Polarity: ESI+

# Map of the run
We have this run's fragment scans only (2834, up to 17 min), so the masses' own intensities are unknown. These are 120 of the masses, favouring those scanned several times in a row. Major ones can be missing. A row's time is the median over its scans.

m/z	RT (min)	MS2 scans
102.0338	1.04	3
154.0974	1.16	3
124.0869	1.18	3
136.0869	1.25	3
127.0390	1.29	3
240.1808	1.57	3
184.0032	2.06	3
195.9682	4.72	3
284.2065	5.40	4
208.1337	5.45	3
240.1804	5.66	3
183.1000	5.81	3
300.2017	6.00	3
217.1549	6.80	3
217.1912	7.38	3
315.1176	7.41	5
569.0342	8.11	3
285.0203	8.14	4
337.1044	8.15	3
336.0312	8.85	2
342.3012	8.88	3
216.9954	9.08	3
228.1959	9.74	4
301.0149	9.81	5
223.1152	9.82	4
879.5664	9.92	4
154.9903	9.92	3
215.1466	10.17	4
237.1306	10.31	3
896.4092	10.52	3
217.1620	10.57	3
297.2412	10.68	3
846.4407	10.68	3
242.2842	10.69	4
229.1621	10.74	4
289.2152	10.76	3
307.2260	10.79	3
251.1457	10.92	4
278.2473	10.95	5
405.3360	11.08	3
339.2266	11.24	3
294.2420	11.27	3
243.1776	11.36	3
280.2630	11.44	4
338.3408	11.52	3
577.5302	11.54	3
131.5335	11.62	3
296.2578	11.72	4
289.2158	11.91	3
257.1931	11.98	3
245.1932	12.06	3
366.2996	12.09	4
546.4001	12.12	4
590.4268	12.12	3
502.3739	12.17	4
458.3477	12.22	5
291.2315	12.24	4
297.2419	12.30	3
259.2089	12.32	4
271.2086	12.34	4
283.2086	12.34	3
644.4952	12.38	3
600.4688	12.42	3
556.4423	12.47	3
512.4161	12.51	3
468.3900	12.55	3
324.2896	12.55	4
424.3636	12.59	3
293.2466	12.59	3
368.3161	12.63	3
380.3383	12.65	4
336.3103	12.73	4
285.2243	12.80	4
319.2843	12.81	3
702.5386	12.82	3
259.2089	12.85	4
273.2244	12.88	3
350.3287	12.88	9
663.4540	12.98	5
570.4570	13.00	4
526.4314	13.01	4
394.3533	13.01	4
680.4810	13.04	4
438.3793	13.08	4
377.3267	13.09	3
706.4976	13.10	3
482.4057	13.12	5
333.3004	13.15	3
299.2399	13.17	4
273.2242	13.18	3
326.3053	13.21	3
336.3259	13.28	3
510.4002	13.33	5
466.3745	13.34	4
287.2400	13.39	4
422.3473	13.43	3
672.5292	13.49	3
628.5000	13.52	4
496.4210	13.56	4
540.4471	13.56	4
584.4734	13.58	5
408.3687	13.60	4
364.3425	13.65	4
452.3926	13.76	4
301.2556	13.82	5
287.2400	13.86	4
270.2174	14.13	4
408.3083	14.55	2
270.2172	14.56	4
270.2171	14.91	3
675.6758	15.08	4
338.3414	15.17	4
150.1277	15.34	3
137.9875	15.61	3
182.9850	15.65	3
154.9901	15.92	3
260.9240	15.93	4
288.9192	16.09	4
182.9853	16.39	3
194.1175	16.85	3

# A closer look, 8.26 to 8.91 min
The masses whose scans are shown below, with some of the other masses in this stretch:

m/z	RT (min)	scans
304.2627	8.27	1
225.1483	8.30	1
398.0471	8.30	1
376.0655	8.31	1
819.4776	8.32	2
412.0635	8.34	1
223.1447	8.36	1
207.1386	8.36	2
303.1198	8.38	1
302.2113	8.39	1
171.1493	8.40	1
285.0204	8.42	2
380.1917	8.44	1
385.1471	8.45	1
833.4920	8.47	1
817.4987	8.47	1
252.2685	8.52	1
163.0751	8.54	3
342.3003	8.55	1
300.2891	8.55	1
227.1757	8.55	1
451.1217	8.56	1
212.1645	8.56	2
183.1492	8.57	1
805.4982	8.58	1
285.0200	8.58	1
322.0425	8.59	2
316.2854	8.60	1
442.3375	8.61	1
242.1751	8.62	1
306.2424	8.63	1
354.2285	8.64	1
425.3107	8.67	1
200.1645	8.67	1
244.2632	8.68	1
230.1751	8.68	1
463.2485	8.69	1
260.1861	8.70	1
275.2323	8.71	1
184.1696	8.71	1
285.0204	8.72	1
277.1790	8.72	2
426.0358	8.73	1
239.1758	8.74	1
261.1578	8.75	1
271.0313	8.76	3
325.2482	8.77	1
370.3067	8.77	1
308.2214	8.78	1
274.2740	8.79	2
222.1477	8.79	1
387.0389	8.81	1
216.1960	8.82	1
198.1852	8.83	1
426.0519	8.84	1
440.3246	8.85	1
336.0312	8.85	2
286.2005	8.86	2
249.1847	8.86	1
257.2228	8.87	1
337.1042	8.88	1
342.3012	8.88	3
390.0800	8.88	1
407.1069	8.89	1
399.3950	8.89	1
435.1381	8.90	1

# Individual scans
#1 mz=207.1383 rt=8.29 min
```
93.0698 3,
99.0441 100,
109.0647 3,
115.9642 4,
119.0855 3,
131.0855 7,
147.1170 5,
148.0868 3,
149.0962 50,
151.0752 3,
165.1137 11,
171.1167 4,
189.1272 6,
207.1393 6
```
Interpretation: The ion is C13H19O2+. Confidence 0.99.
Assigned peaks:
  207.1393 precursor
  189.1272 C13H17O+ (H2O lost)
  149.0962 C10H13O+ (C3H6O lost)
  147.1170 C11H15+ (C2H4O2 lost)
  131.0855 C10H11+ (C3H8O2 lost)
  99.0441 C5H7O2+ (C8H12 lost)

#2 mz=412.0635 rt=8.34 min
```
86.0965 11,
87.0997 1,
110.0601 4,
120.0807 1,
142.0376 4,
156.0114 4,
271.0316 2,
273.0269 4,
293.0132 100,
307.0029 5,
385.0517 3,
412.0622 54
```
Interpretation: Tentative formulas, best first: C16H18N3O6S2+, score 0.26; C18H20Cl2N3O2S+, score 0.15. Low-mass fragments fit 86.0965 C5H12N+.

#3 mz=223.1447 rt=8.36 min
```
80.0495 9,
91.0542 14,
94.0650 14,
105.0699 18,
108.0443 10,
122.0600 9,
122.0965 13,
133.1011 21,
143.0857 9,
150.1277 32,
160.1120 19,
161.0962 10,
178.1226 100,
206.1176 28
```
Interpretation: Tentative formulas, best first: C12H19N2O2+, score 0.90. If C12H19N2O2+: fragment formulas: 206.1176 C12H16NO2+, 178.1226 C11H16NO+, 161.0962 C11H13O+, 160.1120 C11H14N+, 150.1277 C10H16N+, 143.0857 C11H11+, 133.1011 C10H13+, 122.0965 C8H12N+, 122.0600 C7H8NO+, 108.0443 C6H6NO+, 105.0699 C8H9+, 94.0650 C6H8N+, 91.0542 C7H7+, 80.0495 C5H6N+. Mass differences fit NH3 to 206.1176, CH3NO to 178.1226.

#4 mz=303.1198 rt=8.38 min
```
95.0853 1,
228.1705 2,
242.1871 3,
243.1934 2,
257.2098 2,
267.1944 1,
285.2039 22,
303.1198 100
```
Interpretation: Ion formula probably C15H20NaO5+. A better scan would help confirm this.

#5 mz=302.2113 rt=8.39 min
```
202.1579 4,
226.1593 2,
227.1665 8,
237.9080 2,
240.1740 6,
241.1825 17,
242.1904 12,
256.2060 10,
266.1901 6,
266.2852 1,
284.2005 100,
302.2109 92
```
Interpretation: The ion is C19H28NO2+. Confidence 0.99.
Assigned peaks:
  302.2109 precursor
  284.2005 C19H26NO+ (H2O lost)
  266.1901 C19H24N+ (2 H2O lost)
  256.2060 C18H26N+ (CH2O2 lost)
  242.1904 C17H24N+ (C2H4O2 lost)
  241.1825 C17H23N+•
  240.1740 C17H22N+ (C2H6O2 lost)
Structure candidates for C19H27NO2 [M+H]+, most likely first:
  11-(1H-indol-3-yl)undecanoic acid, O=C(O)CCCCCCCCCCc1c[nH]c2ccccc12, p=0.13
  C=CCCCCCCCC1C(=O)OC1CCc1cccnc1, p=0.09
  other, p=0.78

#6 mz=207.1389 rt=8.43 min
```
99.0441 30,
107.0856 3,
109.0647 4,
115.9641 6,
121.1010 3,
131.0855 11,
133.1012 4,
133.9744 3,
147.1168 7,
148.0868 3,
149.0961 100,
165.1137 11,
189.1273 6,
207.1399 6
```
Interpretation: The ion is C13H19O2+. Confidence 0.99.
Assigned peaks:
  207.1399 precursor
  189.1273 C13H17O+ (H2O lost)
  149.0961 C10H13O+ (C3H6O lost)
  147.1168 C11H15+ (C2H4O2 lost)
  131.0855 C10H11+ (C3H8O2 lost)
  109.0647 C7H9O+ (C6H10O lost)
  99.0441 C5H7O2+ (C8H12 lost)

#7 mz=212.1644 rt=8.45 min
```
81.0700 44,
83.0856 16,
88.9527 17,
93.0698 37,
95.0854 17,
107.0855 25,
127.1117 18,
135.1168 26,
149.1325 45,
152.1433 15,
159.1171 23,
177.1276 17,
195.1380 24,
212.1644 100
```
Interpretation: The ion is C12H22NO2+. Confidence 1.00.
Assigned peaks:
  212.1644 precursor
  195.1380 C12H19O2+ (NH3 lost)
  177.1276 C12H17O+ (H2O + NH3 lost)
  159.1171 C12H15+ (2 H2O + NH3 lost)
  152.1433 C10H18N+ (C2H4O2 lost)
  149.1325 C11H17+ (CH5NO2 lost)
  135.1168 C10H15+ (C2H7NO2 lost)
  127.1117 C8H15O+ (C4H7NO lost)
  107.0855 C8H11+ (C4H11NO2 lost)
  95.0854 C7H11+ (C5H11NO2 lost)
  93.0698 C7H9+ (C5H13NO2 lost)
  83.0856 C6H11+ (C6H11NO2 lost)
  81.0700 C6H9+ (C6H13NO2 lost)

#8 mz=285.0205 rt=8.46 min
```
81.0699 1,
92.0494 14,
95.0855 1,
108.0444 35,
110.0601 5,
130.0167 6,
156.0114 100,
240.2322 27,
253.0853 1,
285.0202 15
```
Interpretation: Sulfachloropyridazine, C10H9ClN4O2S, [M+H]+, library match (level 2). SMILES Nc1ccc(S(=O)(=O)Nc2ccc(Cl)nn2)cc1.
Assigned peaks:
  285.0202 precursor
  156.0114 C6H6NO2S+ (*S(=O)(=O)c1ccc(N)cc1)
  130.0167 C4H5ClN3+ (*Nc1ccc(Cl)nn1)
  110.0601 C6H8NO+ (C4H2ClN3OS lost)
  108.0444 C6H6NO+ (C4H4ClN3OS lost)
  92.0494 C6H6N+ (*c1ccc(N)cc1)

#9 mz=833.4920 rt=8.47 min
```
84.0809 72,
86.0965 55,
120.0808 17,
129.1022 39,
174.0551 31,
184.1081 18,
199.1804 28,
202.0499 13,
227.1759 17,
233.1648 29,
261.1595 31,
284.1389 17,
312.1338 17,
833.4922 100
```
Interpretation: Ion C44H65N8O8+, likely [M+H]+ of C44H64N8O8; structure open. Confidence 0.96.
Assigned peaks:
  833.4922 precursor
  312.1338 C17H18N3O3+
  284.1389 C16H18N3O2+
  261.1595 C15H21N2O2+
  233.1648 C14H21N2O+
  227.1759 C12H23N2O2+
  202.0499 C11H8NO3+
  199.1804 C11H23N2O+
  184.1081 C8H14N3O2+
  174.0551 C10H8NO2+
  129.1022 C6H13N2O+
  120.0808 C8H10N+
  86.0965 C5H12N+
  84.0809 C5H10N+

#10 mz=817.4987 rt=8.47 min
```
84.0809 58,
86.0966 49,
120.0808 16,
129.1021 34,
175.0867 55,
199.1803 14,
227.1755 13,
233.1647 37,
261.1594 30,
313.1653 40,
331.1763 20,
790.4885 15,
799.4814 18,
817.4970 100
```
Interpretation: Mass differences fit HCN to 790.4885. Low-mass fragments fit 120.0808 C8H10N+, 86.0966 C5H12N+, 84.0809 C5H10N+. Commonly read as 120.0808 (phenylalanine immonium), 86.0966 (leucine or isoleucine immonium), 84.0809 (lysine or pipecolate immonium), though other structures fit.

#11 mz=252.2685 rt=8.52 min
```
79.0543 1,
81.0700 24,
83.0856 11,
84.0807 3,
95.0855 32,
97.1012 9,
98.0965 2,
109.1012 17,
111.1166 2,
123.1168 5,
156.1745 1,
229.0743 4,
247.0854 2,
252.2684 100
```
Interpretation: The ion is C17H34N+. Confidence 1.00.
Assigned peaks:
  252.2684 precursor
  123.1168 C9H15+ (C8H19N lost)
  111.1166 C8H15+ (C9H19N lost)
  109.1012 C8H13+ (C9H21N lost)
  98.0965 C6H12N+ (C11H22 lost)
  97.1012 C7H13+ (C10H21N lost)
  95.0855 C7H11+ (C10H23N lost)
  84.0807 C5H10N+ (C12H24 lost)
  83.0856 C6H11+ (C11H23N lost)
  81.0700 C6H9+ (C11H25N lost)

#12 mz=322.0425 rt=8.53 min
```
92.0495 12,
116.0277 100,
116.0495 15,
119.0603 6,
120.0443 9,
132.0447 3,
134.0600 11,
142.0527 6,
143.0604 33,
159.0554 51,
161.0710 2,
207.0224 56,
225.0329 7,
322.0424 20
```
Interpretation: [M+H]+ of C12H11N5O2S2; best candidate, uncertain: Cc1nnc(NS(=O)(=O)c2ccc(N)c3cccnc23)s1. Confidence 0.67. Likely class: Pyridines and derivatives.
Assigned peaks:
  322.0424 precursor
  207.0224 C9H7N2O2S+ (C3H5N3S lost)
  159.0554 C9H7N2O+ (C3H5N3OS2 lost)
  143.0604 C9H7N2+ (C3H5N3O2S2 lost)
  134.0600 C8H8NO+ (C4H4N4OS2 lost)
  120.0443 C7H6NO+
  119.0603 C7H7N2+
  116.0495 C8H6N+
  116.0277 C3H6N3S+
  92.0495 C6H6N+
Structure candidates for C12H11N5O2S2 [M+H]+, most likely first:
  Cc1nnc(NS(=O)(=O)c2ccc(N)c3cccnc23)s1, p=0.67
  other, p=0.33

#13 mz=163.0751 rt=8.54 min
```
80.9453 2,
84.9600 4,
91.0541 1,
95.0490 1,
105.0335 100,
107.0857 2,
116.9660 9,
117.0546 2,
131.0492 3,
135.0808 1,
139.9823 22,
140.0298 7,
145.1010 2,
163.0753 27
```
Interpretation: The ion is C10H11O2+. Confidence 0.94.
Assigned peaks:
  163.0753 precursor
  105.0335 C7H5O+ (C3H6O lost)
Structure candidates, most likely first:
  3-hydroxypropyl benzoate, O=C(OCCCO)c1ccccc1 as [M+H-H2O]+, p=0.05
  Benzoylacetone, CC(=O)CC(=O)c1ccccc1 as [M+H]+, p=0.05
  Allyl benzoate, C=CCOC(=O)c1ccccc1 as [M+H]+, p=0.04
  other, p=0.86

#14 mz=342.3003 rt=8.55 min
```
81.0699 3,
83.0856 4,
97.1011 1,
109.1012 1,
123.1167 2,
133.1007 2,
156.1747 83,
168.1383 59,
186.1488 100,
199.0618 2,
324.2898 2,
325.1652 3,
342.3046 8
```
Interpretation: The ion is C20H40NO3+. Confidence 0.99.
Assigned peaks:
  186.1488 C10H20NO2+ (C10H20O lost)
  168.1383 C10H18NO+ (C10H22O2 lost)
  156.1747 C10H22N+ (C10H18O3 lost)

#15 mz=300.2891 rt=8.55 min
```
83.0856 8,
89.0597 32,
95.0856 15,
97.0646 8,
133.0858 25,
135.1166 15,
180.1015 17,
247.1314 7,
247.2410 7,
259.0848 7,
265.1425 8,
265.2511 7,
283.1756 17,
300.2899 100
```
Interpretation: The ion is C18H38NO2+. Confidence 0.99.
Assigned peaks:
  300.2899 precursor
  265.2511 C18H33O+ (H2O + NH3 lost)
  247.2410 C18H31+ (2 H2O + NH3 lost)
  135.1166 C10H15+
  97.0646 C6H9O+
  95.0856 C7H11+
  83.0856 C6H11+

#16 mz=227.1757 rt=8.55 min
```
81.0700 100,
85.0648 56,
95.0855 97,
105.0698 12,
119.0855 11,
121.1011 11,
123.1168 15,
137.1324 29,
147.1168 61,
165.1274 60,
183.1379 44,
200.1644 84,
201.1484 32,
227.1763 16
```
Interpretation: Ion formula probably C12H23N2O2+. Confidence 0.82.
Assigned peaks:
  227.1763 precursor
  200.1644 C11H22NO2+ (HCN lost)
  183.1379 C11H19O2+ (CH4N2 lost)
  165.1274 C11H17O+ (CH6N2O lost)
  147.1168 C11H15+
  137.1324 C10H17+ (C2H6N2O2 lost)
  123.1168 C9H15+ (C3H8N2O2 lost)
  121.1011 C9H13+ (C3H10N2O2 lost)
  119.0855 C9H11+
  105.0698 C8H9+
  95.0855 C7H11+ (C5H12N2O2 lost)
  85.0648 C5H9O+ (C7H14N2O lost)
  81.0700 C6H9+ (C6H14N2O2 lost)

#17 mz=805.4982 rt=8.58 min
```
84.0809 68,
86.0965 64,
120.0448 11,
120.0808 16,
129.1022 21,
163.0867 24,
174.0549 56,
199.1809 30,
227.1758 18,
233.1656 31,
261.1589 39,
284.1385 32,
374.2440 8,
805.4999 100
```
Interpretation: Low-mass fragments fit 120.0808 C8H10N+, 86.0965 C5H12N+, 84.0809 C5H10N+. Commonly read as 120.0808 (phenylalanine immonium), 86.0965 (leucine or isoleucine immonium), 84.0809 (lysine or pipecolate immonium), though other structures fit.

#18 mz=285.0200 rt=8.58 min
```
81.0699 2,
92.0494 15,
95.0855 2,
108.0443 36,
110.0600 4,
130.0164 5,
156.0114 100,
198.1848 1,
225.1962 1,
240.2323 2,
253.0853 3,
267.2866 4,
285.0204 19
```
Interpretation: Sulfachloropyridazine, C10H9ClN4O2S, [M+H]+, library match (level 2). SMILES Nc1ccc(S(=O)(=O)Nc2ccc(Cl)nn2)cc1.
Assigned peaks:
  285.0204 precursor
  156.0114 C6H6NO2S+ (*S(=O)(=O)c1ccc(N)cc1)
  130.0164 C4H5ClN3+ (*Nc1ccc(Cl)nn1)
  110.0600 C6H8NO+ (C4H2ClN3OS lost)
  108.0443 C6H6NO+ (C4H4ClN3OS lost)
  92.0494 C6H6N+ (*c1ccc(N)cc1)

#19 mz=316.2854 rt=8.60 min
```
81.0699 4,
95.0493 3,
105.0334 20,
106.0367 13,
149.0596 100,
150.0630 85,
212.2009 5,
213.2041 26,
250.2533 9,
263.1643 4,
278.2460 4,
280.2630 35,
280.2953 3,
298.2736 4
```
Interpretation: Ion formula probably C18H38NO3+. The call may need more than this one scan.

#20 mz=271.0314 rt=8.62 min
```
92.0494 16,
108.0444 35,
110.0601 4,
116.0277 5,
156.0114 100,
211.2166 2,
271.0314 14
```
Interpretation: Neutral formula C9H10N4O2S2 ([M+H]+); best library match sulfamethizole, SMILES Cc1nnc(NS(=O)(=O)c2ccc(N)cc2)s1.
Assigned peaks:
  271.0314 precursor
  156.0114 C6H6NO2S+ (*S(=O)(=O)c1ccc(N)cc1)
  116.0277 C3H6N3S+ (C6H5NO2S lost)
  110.0601 C6H8NO+ (C3H3N3OS2 lost)
  108.0444 C6H6NO+ (C3H5N3OS2 lost)
  92.0494 C6H6N+ (*c1ccc(N)cc1)

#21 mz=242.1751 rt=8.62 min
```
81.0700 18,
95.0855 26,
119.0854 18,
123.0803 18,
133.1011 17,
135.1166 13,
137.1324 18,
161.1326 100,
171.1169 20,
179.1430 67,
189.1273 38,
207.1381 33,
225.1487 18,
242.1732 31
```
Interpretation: The ion is C13H24NO3+. Confidence 0.99.
Assigned peaks:
  242.1732 precursor
  225.1487 C13H21O3+ (NH3 lost)
  207.1381 C13H19O2+ (H2O + NH3 lost)
  189.1273 C13H17O+ (2 H2O + NH3 lost)
  179.1430 C12H19O+ (CH5NO2 lost)
  171.1169 C13H15+
  161.1326 C12H17+
  137.1324 C10H17+ (C3H7NO3 lost)
  135.1166 C10H15+ (C3H9NO3 lost)
  133.1011 C10H13+
  123.0803 C8H11O+ (C5H13NO2 lost)
  119.0854 C9H11+
  95.0855 C7H11+ (C6H13NO3 lost)
  81.0700 C6H9+ (C7H15NO3 lost)

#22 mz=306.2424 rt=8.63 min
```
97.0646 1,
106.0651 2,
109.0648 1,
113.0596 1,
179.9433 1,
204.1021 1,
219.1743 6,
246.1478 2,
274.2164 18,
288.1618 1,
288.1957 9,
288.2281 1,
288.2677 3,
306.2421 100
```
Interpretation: The ion is C19H32NO2+. Confidence 0.97.
Assigned peaks:
  306.2421 precursor
  274.2164 C18H28NO+ (CH4O lost)
  219.1743 C15H23O+ (C4H9NO lost)
  109.0648 C7H9O+ (C12H23NO lost)
  106.0651 C7H8N+

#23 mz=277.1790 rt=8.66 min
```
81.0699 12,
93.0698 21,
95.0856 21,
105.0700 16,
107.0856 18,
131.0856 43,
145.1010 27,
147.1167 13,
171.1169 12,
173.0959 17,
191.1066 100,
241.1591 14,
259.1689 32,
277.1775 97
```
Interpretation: Level 3: related to the [M+H-2H2O]+ ion of Dihydroartemisinin, CC1CCC2C(C)C(O)OC3OC4(C)CCC1C32OO4, with +C2H4 (+28.0313 Da). (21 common, 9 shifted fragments) That gives C17H25O3+. The scaffold is a hypothesis.
Assigned peaks:
  277.1775 precursor
  259.1689 C17H23O2+ (H2O lost)
  241.1591 C17H21O+ (2 H2O lost)
  191.1066 C12H15O2+ (C5H10O lost)
  173.0959 C12H13O+ (C5H12O2 lost)
  171.1169 C13H15+ (C4H10O3 lost)
  147.1167 C11H15+ (C6H10O3 lost)
  145.1010 C11H13+ (C6H12O3 lost)
  131.0856 C10H11+ (C7H14O3 lost)
  107.0856 C8H11+ (C9H14O3 lost)
  105.0700 C8H9+ (C9H16O3 lost)
  95.0856 C7H11+ (C10H14O3 lost)
  93.0698 C7H9+ (C10H16O3 lost)
  81.0699 C6H9+ (C11H16O3 lost)

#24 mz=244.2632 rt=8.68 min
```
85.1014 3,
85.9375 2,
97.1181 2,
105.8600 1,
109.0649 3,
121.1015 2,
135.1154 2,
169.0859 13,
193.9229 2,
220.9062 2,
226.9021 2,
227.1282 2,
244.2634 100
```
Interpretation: Ion formula probably C15H34NO+.

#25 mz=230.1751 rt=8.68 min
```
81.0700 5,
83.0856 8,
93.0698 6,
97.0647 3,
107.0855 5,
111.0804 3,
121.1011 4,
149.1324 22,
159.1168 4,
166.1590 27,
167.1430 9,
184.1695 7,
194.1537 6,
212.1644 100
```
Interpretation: Ion C12H24NO3+, likely [M+H]+ of C12H23NO3; structure open. Confidence 0.98. Likely class: Fatty Acyls.
Assigned peaks:
  212.1644 C12H22NO2+ (H2O lost)
  194.1537 C12H20NO+ (2 H2O lost)
  184.1695 C11H22NO+ (CH2O2 lost)
  167.1430 C11H19O+ (CH5NO2 lost)
  166.1590 C11H20N+ (CH2O2 + H2O lost)
  149.1324 C11H17+
  107.0855 C8H11+
  93.0698 C7H9+
  83.0856 C6H11+ (C6H13NO3 lost)
  81.0700 C6H9+ (C6H15NO3 lost)
Structure candidates for C12H23NO3 [M+H]+, most likely first:
  12-amino-12-oxododecanoic acid, NC(=O)CCCCCCCCCCC(=O)O (in silico), p=0.21
  other, p=0.79

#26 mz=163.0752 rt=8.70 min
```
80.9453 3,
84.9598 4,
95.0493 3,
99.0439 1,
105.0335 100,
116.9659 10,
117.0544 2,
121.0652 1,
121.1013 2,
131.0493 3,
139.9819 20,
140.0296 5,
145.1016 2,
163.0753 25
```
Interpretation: The ion is C10H11O2+. Confidence 1.00.
Assigned peaks:
  163.0753 precursor
  105.0335 C7H5O+ (C3H6O lost)

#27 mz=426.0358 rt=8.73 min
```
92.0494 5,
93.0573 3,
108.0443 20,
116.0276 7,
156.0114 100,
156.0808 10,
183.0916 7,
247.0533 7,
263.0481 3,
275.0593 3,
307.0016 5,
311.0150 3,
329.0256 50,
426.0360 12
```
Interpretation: Ion C15H16N5O4S3+, likely [M+H]+ of C15H15N5O4S3; structure open. Confidence 1.00. Likely class: Benzene and substituted derivatives.
Assigned peaks:
  426.0360 precursor
  329.0256 C10H11N5O4S2+•
  307.0016 C13H11N2OS3+ (C2H5N3O3 lost)
  247.0533 C12H11N2O2S+ (C3H5N3O2S2 lost)
  156.0808 C11H10N+
  156.0114 C6H6NO2S+
  116.0276 C3H6N3S+
  108.0443 C6H6NO+
  92.0494 C6H6N+
Structure candidates for C15H15N5O4S3 [M+H]+, most likely first:
  Cc1nnc(NS(=O)(=O)c2ccc(NS(=O)(=O)c3ccc(N)cc3)cc2)s1 (in silico), p=0.22
  other, p=0.78

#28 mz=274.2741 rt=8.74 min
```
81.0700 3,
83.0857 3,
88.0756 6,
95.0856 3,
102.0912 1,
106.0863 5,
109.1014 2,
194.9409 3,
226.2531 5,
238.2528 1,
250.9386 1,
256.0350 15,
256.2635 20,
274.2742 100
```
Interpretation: The ion is C16H36NO2+. Confidence 0.96.
Assigned peaks:
  274.2742 precursor
  256.2635 C16H34NO+ (H2O lost)
  238.2528 C16H32N+ (2 H2O lost)
  226.2531 C15H32N+ (CH4O2 lost)
  109.1014 C8H13+
  106.0863 C4H12NO2+ (C12H24 lost)
  102.0912 C5H12NO+ (C11H24O lost)
  95.0856 C7H11+
  88.0756 C4H10NO+ (C12H26O lost)
  83.0857 C6H11+
  81.0700 C6H9+

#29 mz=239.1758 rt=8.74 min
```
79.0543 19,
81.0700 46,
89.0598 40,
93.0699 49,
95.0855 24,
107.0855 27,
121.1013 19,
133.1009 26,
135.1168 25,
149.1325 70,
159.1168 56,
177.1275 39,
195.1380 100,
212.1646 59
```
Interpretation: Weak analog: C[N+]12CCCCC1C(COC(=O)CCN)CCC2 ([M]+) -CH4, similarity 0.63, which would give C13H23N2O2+. Mass differences fit HCN to 212.1646. Low-mass fragments fit 159.1168 C12H15+, 149.1325 C11H17+, 135.1168 C10H15+, 133.1009 C10H13+, 121.1013 C9H13+, 107.0855 C8H11+, 95.0855 C7H11+, 93.0699 C7H9+, 89.0598 C4H9O2+, 81.0700 C6H9+, 79.0543 C6H7+. Commonly read as 89.0598 (polyethylene glycol unit), though other structures fit.

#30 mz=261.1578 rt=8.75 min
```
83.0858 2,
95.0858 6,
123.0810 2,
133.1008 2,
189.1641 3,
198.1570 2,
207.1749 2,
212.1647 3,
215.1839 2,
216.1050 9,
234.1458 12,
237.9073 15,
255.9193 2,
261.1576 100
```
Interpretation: Low-mass fragments fit 133.1008 C10H13+, 123.0810 C8H11O+, 95.0858 C7H11+, 83.0858 C6H11+.

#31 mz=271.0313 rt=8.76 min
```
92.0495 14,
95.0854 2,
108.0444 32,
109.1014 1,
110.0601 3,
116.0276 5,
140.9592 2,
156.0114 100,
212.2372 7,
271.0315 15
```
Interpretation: Level 2: sulfamethizole | C9H10N4O2S2 | [M+H]+ | Cc1nnc(NS(=O)(=O)c2ccc(N)cc2)s1. Class: Benzene and substituted derivatives.
Assigned peaks:
  271.0315 precursor
  156.0114 C6H6NO2S+ (*S(=O)(=O)c1ccc(N)cc1)
  116.0276 C3H6N3S+ (C6H5NO2S lost)
  110.0601 C6H8NO+ (C3H3N3OS2 lost)
  108.0444 C6H6NO+ (C3H5N3OS2 lost)
  92.0495 C6H6N+ (*c1ccc(N)cc1)

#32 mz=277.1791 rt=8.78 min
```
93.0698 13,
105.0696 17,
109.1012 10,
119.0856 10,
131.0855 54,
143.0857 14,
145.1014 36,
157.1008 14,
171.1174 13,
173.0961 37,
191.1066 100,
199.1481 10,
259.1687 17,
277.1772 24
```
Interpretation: The ion is C17H25O3+. Confidence 0.99.
Assigned peaks:
  277.1772 precursor
  259.1687 C17H23O2+ (H2O lost)
  199.1481 C15H19+ (C2H6O3 lost)
  191.1066 C12H15O2+ (C5H10O lost)
  173.0961 C12H13O+ (C5H12O2 lost)
  171.1174 C13H15+ (C4H10O3 lost)
  157.1008 C12H13+ (C5H12O3 lost)
  145.1014 C11H13+ (C6H12O3 lost)
  143.0857 C11H11+ (C6H14O3 lost)
  131.0855 C10H11+ (C7H14O3 lost)
  119.0856 C9H11+ (C8H14O3 lost)
  109.1012 C8H13+ (C9H12O3 lost)
  105.0696 C8H9+ (C9H16O3 lost)
  93.0698 C7H9+ (C10H16O3 lost)

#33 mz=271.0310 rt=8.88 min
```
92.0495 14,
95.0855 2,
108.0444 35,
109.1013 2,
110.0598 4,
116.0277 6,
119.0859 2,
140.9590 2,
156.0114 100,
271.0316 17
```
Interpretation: Putatively sulfamethizole (C9H10N4O2S2, [M+H]+): Cc1nnc(NS(=O)(=O)c2ccc(N)cc2)s1. Belongs to Benzenoids / Benzene and substituted derivatives.
Assigned peaks:
  271.0316 precursor
  156.0114 C6H6NO2S+ (*S(=O)(=O)c1ccc(N)cc1)
  116.0277 C3H6N3S+ (C6H5NO2S lost)
  110.0598 C6H8NO+ (C3H3N3OS2 lost)
  108.0444 C6H6NO+ (C3H5N3OS2 lost)
  92.0495 C6H6N+ (*c1ccc(N)cc1)

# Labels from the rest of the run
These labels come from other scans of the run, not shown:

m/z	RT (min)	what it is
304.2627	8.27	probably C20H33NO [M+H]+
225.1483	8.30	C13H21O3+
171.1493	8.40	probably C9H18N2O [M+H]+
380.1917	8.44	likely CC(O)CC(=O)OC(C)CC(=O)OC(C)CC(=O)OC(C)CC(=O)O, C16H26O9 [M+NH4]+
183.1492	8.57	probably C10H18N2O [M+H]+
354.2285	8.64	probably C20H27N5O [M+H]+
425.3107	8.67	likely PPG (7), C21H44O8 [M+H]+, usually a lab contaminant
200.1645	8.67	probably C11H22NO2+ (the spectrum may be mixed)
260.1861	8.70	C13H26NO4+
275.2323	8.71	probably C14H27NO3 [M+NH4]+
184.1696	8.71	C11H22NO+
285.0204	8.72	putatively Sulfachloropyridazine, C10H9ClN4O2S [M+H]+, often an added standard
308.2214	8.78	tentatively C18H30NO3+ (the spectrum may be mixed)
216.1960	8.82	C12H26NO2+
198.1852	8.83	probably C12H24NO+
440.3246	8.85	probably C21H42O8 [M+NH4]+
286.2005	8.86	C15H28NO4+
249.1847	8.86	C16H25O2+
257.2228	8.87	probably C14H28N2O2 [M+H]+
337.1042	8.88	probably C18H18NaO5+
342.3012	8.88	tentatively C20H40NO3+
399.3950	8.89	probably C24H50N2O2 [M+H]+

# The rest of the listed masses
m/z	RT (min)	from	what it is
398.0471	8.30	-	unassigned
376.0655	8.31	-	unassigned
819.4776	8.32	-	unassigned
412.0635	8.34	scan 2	unassigned
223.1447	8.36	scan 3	unassigned
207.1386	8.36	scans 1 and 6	C13H19O2+
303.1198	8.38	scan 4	tentatively C15H20NaO5+
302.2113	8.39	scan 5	C19H28NO2+
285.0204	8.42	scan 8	putatively Sulfachloropyridazine, C10H9ClN4O2S [M+H]+, often an added standard
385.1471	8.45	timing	probably [M+Na]+ of the molecule that gives 380.1917 (C16H26O9)
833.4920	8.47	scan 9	probably C44H64N8O8 [M+H]+
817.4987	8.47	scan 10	unassigned
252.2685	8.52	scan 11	C17H34N+
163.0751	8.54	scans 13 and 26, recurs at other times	C10H11O2+ (perhaps background, or a peak's tail)
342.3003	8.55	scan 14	C20H40NO3+
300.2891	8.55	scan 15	C18H38NO2+
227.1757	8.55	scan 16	tentatively C12H23N2O2+
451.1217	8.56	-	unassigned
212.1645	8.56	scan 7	C12H22NO2+
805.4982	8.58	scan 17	unassigned
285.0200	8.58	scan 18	putatively Sulfachloropyridazine, C10H9ClN4O2S [M+H]+, often an added standard
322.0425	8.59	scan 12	tentatively Cc1nnc(NS(=O)(=O)c2ccc(N)c3cccnc23)s1, C12H11N5O2S2 [M+H]+
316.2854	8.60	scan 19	tentatively C18H38NO3+
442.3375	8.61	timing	probably [M+NH4]+ of the molecule that gives 425.3107 (likely PPG (7)), usually a lab contaminant
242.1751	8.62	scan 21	C13H24NO3+
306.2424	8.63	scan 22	C19H32NO2+
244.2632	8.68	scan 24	tentatively C15H34NO+
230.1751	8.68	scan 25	probably C12H23NO3 [M+H]+
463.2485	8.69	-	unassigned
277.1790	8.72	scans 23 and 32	C17H25O3+
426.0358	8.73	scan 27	probably C15H15N5O4S3 [M+H]+
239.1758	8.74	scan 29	unassigned
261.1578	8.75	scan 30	unassigned
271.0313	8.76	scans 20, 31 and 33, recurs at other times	putatively sulfamethizole, C9H10N4O2S2 [M+H]+, often an added standard (perhaps background, or a peak's tail)
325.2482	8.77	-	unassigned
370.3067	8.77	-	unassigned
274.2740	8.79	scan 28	C16H36NO2+
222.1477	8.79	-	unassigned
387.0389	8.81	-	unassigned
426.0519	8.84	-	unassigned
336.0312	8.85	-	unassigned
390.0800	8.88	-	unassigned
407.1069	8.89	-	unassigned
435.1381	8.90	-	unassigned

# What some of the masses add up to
- At 8.44 min, 2 masses probably come from one molecule, likely CC(O)CC(=O)OC(C)CC(=O)OC(C)CC(=O)OC(C)CC(=O)O (C16H26O9): 380.1917 [M+NH4]+ and 385.1471 [M+Na]+.
- At 8.67 min, 2 masses probably come from one molecule, likely PPG (7) (C21H44O8), usually a lab contaminant: 425.3107 [M+H]+ and 442.3375 [M+NH4]+.